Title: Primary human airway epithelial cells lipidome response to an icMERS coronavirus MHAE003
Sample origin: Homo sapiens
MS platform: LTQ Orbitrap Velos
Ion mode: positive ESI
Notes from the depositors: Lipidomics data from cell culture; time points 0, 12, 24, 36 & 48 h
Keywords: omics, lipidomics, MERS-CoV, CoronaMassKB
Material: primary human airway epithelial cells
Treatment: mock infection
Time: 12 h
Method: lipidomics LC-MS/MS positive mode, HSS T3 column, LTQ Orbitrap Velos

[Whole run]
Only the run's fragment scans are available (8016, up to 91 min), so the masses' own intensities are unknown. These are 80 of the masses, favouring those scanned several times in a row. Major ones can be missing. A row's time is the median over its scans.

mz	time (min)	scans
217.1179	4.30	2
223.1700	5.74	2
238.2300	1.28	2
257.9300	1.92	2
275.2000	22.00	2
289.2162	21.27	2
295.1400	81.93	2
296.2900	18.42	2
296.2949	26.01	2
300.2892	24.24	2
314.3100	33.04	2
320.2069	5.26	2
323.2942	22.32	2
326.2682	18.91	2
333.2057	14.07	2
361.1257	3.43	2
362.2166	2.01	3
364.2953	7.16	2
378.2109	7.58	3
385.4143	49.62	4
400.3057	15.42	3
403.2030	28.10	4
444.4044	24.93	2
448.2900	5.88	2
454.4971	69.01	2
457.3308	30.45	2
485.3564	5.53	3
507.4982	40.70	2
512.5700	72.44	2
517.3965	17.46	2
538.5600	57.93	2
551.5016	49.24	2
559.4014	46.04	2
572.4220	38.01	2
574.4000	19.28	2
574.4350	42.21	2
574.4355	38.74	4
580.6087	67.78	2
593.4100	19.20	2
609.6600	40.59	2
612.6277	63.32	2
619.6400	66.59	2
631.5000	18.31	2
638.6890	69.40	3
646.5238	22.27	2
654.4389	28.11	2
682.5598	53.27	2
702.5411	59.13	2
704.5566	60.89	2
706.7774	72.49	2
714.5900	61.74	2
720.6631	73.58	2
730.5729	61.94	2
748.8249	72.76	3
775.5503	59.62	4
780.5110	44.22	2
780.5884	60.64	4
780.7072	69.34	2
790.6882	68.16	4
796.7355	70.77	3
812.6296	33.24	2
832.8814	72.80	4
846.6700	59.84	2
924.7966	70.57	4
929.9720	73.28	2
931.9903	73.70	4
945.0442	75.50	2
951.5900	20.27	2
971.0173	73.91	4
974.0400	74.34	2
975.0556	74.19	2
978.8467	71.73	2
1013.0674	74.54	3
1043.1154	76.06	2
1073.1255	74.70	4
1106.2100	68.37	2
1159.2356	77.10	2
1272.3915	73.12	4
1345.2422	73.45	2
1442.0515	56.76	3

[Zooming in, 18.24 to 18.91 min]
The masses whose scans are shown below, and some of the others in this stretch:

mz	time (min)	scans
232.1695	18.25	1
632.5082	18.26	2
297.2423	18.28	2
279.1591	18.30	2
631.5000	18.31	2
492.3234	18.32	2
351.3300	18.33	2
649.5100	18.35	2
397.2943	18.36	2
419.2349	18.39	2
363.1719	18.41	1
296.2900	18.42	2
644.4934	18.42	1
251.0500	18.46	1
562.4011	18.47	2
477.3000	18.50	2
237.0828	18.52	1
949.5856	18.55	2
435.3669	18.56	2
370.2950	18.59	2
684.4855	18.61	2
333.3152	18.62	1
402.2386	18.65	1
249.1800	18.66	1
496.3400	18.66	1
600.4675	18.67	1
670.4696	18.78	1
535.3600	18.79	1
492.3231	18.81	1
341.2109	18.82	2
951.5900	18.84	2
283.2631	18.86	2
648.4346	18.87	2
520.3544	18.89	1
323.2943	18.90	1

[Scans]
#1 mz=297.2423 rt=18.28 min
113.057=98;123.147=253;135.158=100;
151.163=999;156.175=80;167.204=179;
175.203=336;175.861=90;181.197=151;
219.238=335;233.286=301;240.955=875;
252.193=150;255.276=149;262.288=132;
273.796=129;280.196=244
Ion formula C18H33O3+; adduct and structure open. This scan alone may not settle the call. Some main peaks are unassigned, so the spectrum may be mixed.

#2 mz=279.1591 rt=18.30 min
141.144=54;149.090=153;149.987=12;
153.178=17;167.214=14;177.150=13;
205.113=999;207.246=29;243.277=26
Ion formula C16H23O4+; adduct and structure open. This scan alone may not settle the call. Some main peaks are unassigned, so the spectrum may be mixed.

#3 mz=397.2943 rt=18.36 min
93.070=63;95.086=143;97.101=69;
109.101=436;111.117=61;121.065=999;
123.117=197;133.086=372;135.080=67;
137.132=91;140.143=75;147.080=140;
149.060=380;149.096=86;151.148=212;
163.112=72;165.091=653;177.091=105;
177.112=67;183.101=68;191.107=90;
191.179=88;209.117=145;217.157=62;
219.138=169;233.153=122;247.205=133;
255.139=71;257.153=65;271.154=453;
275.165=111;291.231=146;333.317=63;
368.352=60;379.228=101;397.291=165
[M+H]+ of C23H40O5; a weak lead is nonoxynol 4, CCCCCCCCCc1ccc(OCCOCCOCCOCCO)cc1 or something close to it. (p = 0.51).
Ranked candidates for C23H40O5 [M+H]+:
  nonoxynol 4, CCCCCCCCCc1ccc(OCCOCCOCCOCCO)cc1 8%
  CCCCCCC(C)(C)c1ccc(OCCOCCOCCOCCO)cc1 6%
  other 86%
Assigned peaks:
  93.070: C7H9+
  95.086: C7H11+
  97.101: C7H13+
  109.101: C8H13+
  111.117: C8H15+
  121.065: C8H9O+
  123.117: C9H15+
  135.080: C9H11O+
  137.132: C10H17+
  147.080: C10H11O+
  149.060: C9H9O2+
  149.096: C10H13O+
  151.148: C11H19+
  163.112: C11H15O+
  165.091: C10H13O2+
  177.091: C11H13O2+
  183.101: C10H15O3+
  191.107: C12H15O2+
  191.179: C14H23+
  209.117: C12H17O3+
  217.157: C15H21O+
  247.205: C17H27O+
  271.154: C14H23O5+
  291.231: C19H31O2+
  397.291: C23H41O5+ precursor

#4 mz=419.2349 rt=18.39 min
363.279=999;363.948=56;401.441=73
Ion formula C24H36O4P+; adduct and structure open. This scan alone may not settle the call. Some main peaks are unassigned, so the spectrum may be mixed.

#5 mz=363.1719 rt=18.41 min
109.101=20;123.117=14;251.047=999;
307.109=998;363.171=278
C20H28O4P+; most likely C20H27O4P as [M+H]+. No structure assigned. (p = 0.72). Class: Organic phosphoric acids and derivatives.
Ranked candidates for C20H27O4P [M+H]+:
  bis(4-tert-butylphenyl) hydrogen phosphate, CC(C)(C)c1ccc(OP(=O)(O)Oc2ccc(C(C)(C)C)cc2)cc1 28%
  bis(2-tert-butylphenyl) hydrogen phosphate, CC(C)(C)c1ccccc1OP(=O)(O)Oc1ccccc1C(C)(C)C 8%
  other 64%
Assigned peaks:
  251.047: C12H12O4P+
  307.109: C16H20O4P+ (C4H8 lost)
  363.171: C20H28O4P+ precursor

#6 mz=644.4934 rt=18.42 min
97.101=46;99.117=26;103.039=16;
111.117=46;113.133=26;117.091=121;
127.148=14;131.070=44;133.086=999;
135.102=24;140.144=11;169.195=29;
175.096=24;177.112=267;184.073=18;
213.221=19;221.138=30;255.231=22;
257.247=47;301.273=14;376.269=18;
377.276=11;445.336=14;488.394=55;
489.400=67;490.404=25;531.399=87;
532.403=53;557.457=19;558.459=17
[M+NH4]+ of C32H66O11; a weak lead is CCCCCCCCCCCCOCCOCCOCCOCCOCCOCCOCCOCCOCCOCCO or something close to it. (p = 0.69). Class: Organooxygen compounds.
Assigned peaks:
  97.101: C7H13+
  111.117: C8H15+
  117.091: C6H13O2+
  131.070: C6H11O3+
  133.086: C6H13O3+
  177.112: C8H17O4+
  257.247: C16H33O2+

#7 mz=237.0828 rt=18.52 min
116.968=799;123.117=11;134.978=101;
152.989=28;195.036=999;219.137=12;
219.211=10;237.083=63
Likely inorganic or metal-containing ion. (p = 0.93)

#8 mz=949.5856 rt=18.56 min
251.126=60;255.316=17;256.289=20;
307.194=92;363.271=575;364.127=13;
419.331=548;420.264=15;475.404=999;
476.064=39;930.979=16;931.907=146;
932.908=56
Tentative composition C56H87O8P2+. This scan alone may not settle the call. (p = 0.74).
Ranked candidates for C28H43O4P [2M+H]+:
  bis(2,4-ditert-butylphenyl) hydrogen phosphate, CC(C)(C)c1ccc(OP(=O)(O)Oc2ccc(C(C)(C)C)cc2C(C)(C)C)c(C(C)(C)C)c1 29%
  bis(2,6-ditert-butylphenyl) hydrogen phosphate, CC(C)(C)c1cccc(C(C)(C)C)c1OP(=O)(O)Oc1c(C(C)(C)C)cccc1C(C)(C)C 3%
  other 68%
Assigned peaks:
  251.126: C14H19O4+

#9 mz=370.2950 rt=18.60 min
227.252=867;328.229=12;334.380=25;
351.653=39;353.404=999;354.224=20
Ion formula C21H40NO4+; adduct and structure open. This scan alone may not settle the call. Some main peaks are unassigned, so the spectrum may be mixed.

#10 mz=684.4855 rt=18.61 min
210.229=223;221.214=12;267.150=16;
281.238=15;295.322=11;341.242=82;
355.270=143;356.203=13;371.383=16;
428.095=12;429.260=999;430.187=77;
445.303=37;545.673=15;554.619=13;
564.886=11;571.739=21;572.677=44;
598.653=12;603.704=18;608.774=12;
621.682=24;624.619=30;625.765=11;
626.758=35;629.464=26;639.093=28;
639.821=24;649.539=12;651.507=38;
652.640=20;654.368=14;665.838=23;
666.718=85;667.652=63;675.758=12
Likely siloxane background ion. This scan alone may not settle the call. (p = 0.93)

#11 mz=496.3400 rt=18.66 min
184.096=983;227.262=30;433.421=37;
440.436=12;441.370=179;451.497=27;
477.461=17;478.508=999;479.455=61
Tentative composition C24H51NO7P+.

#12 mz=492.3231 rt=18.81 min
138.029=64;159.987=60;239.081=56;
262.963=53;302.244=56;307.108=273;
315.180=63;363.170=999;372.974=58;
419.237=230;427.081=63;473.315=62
C28H47NO4P+; most likely C28H43O4P as [M+NH4]+. No structure assigned. (p = 0.74).
Ranked candidates for C28H43O4P [M+NH4]+:
  bis(2,4-ditert-butylphenyl) hydrogen phosphate, CC(C)(C)c1ccc(OP(=O)(O)Oc2ccc(C(C)(C)C)cc2C(C)(C)C)c(C(C)(C)C)c1 37%
  bis(2,6-ditert-butylphenyl) hydrogen phosphate, CC(C)(C)c1cccc(C(C)(C)C)c1OP(=O)(O)Oc1c(C(C)(C)C)cccc1C(C)(C)C 4%
  other 59%
Assigned peaks:
  239.081: C12H16O3P+
  307.108: C16H20O4P+
  363.170: C20H28O4P+
  419.237: C24H36O4P+ (C4H11N lost)

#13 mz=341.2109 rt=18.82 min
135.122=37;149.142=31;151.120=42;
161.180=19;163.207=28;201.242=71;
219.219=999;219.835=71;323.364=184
Ion formula C22H29O3+; adduct and structure open. This scan alone may not settle the call. Some main peaks are unassigned, so the spectrum may be mixed.

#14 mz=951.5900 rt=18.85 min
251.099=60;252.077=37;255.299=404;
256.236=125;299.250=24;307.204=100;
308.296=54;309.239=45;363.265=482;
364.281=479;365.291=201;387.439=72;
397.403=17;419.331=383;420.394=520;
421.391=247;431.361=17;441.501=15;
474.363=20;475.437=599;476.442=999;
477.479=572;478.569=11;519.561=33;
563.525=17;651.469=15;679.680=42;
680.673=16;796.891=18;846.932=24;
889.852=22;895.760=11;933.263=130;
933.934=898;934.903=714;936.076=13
Tentative composition C56H87O8P2+. The selected precursor is its M+2 isotope peak.

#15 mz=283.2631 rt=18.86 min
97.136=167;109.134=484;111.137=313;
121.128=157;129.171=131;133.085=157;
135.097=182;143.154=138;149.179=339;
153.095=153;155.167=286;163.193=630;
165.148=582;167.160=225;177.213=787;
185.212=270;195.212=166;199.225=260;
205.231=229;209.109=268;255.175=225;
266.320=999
Ion formula C18H35O2+; adduct and structure open. This scan alone may not settle the call. Some main peaks are unassigned, so the spectrum may be mixed.

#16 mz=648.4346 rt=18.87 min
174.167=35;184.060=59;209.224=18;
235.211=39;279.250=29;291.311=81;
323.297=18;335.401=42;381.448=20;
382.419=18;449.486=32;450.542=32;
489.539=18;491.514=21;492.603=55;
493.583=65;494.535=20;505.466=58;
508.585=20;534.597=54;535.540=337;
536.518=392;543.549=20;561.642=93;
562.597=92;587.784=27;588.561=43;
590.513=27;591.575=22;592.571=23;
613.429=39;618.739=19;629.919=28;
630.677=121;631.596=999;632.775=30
Ion formula C33H62NO11+; adduct and structure open. This scan alone may not settle the call. Some main peaks are unassigned, so the spectrum may be mixed.

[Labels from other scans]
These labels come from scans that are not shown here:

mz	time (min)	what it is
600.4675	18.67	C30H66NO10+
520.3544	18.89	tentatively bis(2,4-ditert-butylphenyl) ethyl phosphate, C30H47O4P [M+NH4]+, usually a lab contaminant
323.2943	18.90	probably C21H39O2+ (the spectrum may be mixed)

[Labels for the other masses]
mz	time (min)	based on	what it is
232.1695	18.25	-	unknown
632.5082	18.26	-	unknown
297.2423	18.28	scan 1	probably C18H33O3+ (the spectrum may be mixed)
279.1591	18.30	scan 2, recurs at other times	probably C16H23O4+ (the spectrum may be mixed) (perhaps background, or a peak's tail)
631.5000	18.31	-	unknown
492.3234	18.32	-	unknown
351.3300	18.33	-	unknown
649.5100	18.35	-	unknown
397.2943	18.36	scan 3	tentatively nonoxynol 4 or an isomer, C23H40O5 [M+H]+, usually a lab contaminant
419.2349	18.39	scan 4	probably C24H36O4P+ (the spectrum may be mixed)
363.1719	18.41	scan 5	probably C20H27O4P [M+H]+
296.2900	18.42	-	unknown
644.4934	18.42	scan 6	tentatively CCCCCCCCCCCCOCCOCCOCCOCCOCCOCCOCCOCCOCCOCCO or an isomer, C32H66O11 [M+NH4]+, usually a lab contaminant
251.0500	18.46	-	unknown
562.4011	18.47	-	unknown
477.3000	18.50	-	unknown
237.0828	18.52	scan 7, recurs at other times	probably an inorganic or metal-containing ion (perhaps background, or a peak's tail)
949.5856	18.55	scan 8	tentatively C56H87O8P2+
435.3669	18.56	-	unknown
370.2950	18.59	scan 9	probably C21H40NO4+ (the spectrum may be mixed)
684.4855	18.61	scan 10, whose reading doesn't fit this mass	unknown
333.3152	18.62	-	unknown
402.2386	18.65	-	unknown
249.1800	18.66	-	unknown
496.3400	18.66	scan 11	tentatively C24H51NO7P+
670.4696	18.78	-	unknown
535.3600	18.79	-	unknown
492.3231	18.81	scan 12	probably C28H43O4P [M+NH4]+
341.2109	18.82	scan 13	probably C22H29O3+ (the spectrum may be mixed)
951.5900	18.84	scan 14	perhaps an isotope peak of C56H87O8P2+
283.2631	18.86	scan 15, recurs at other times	probably C18H35O2+ (the spectrum may be mixed) (perhaps background, or a peak's tail)
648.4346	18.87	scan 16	probably C33H62NO11+ (the spectrum may be mixed)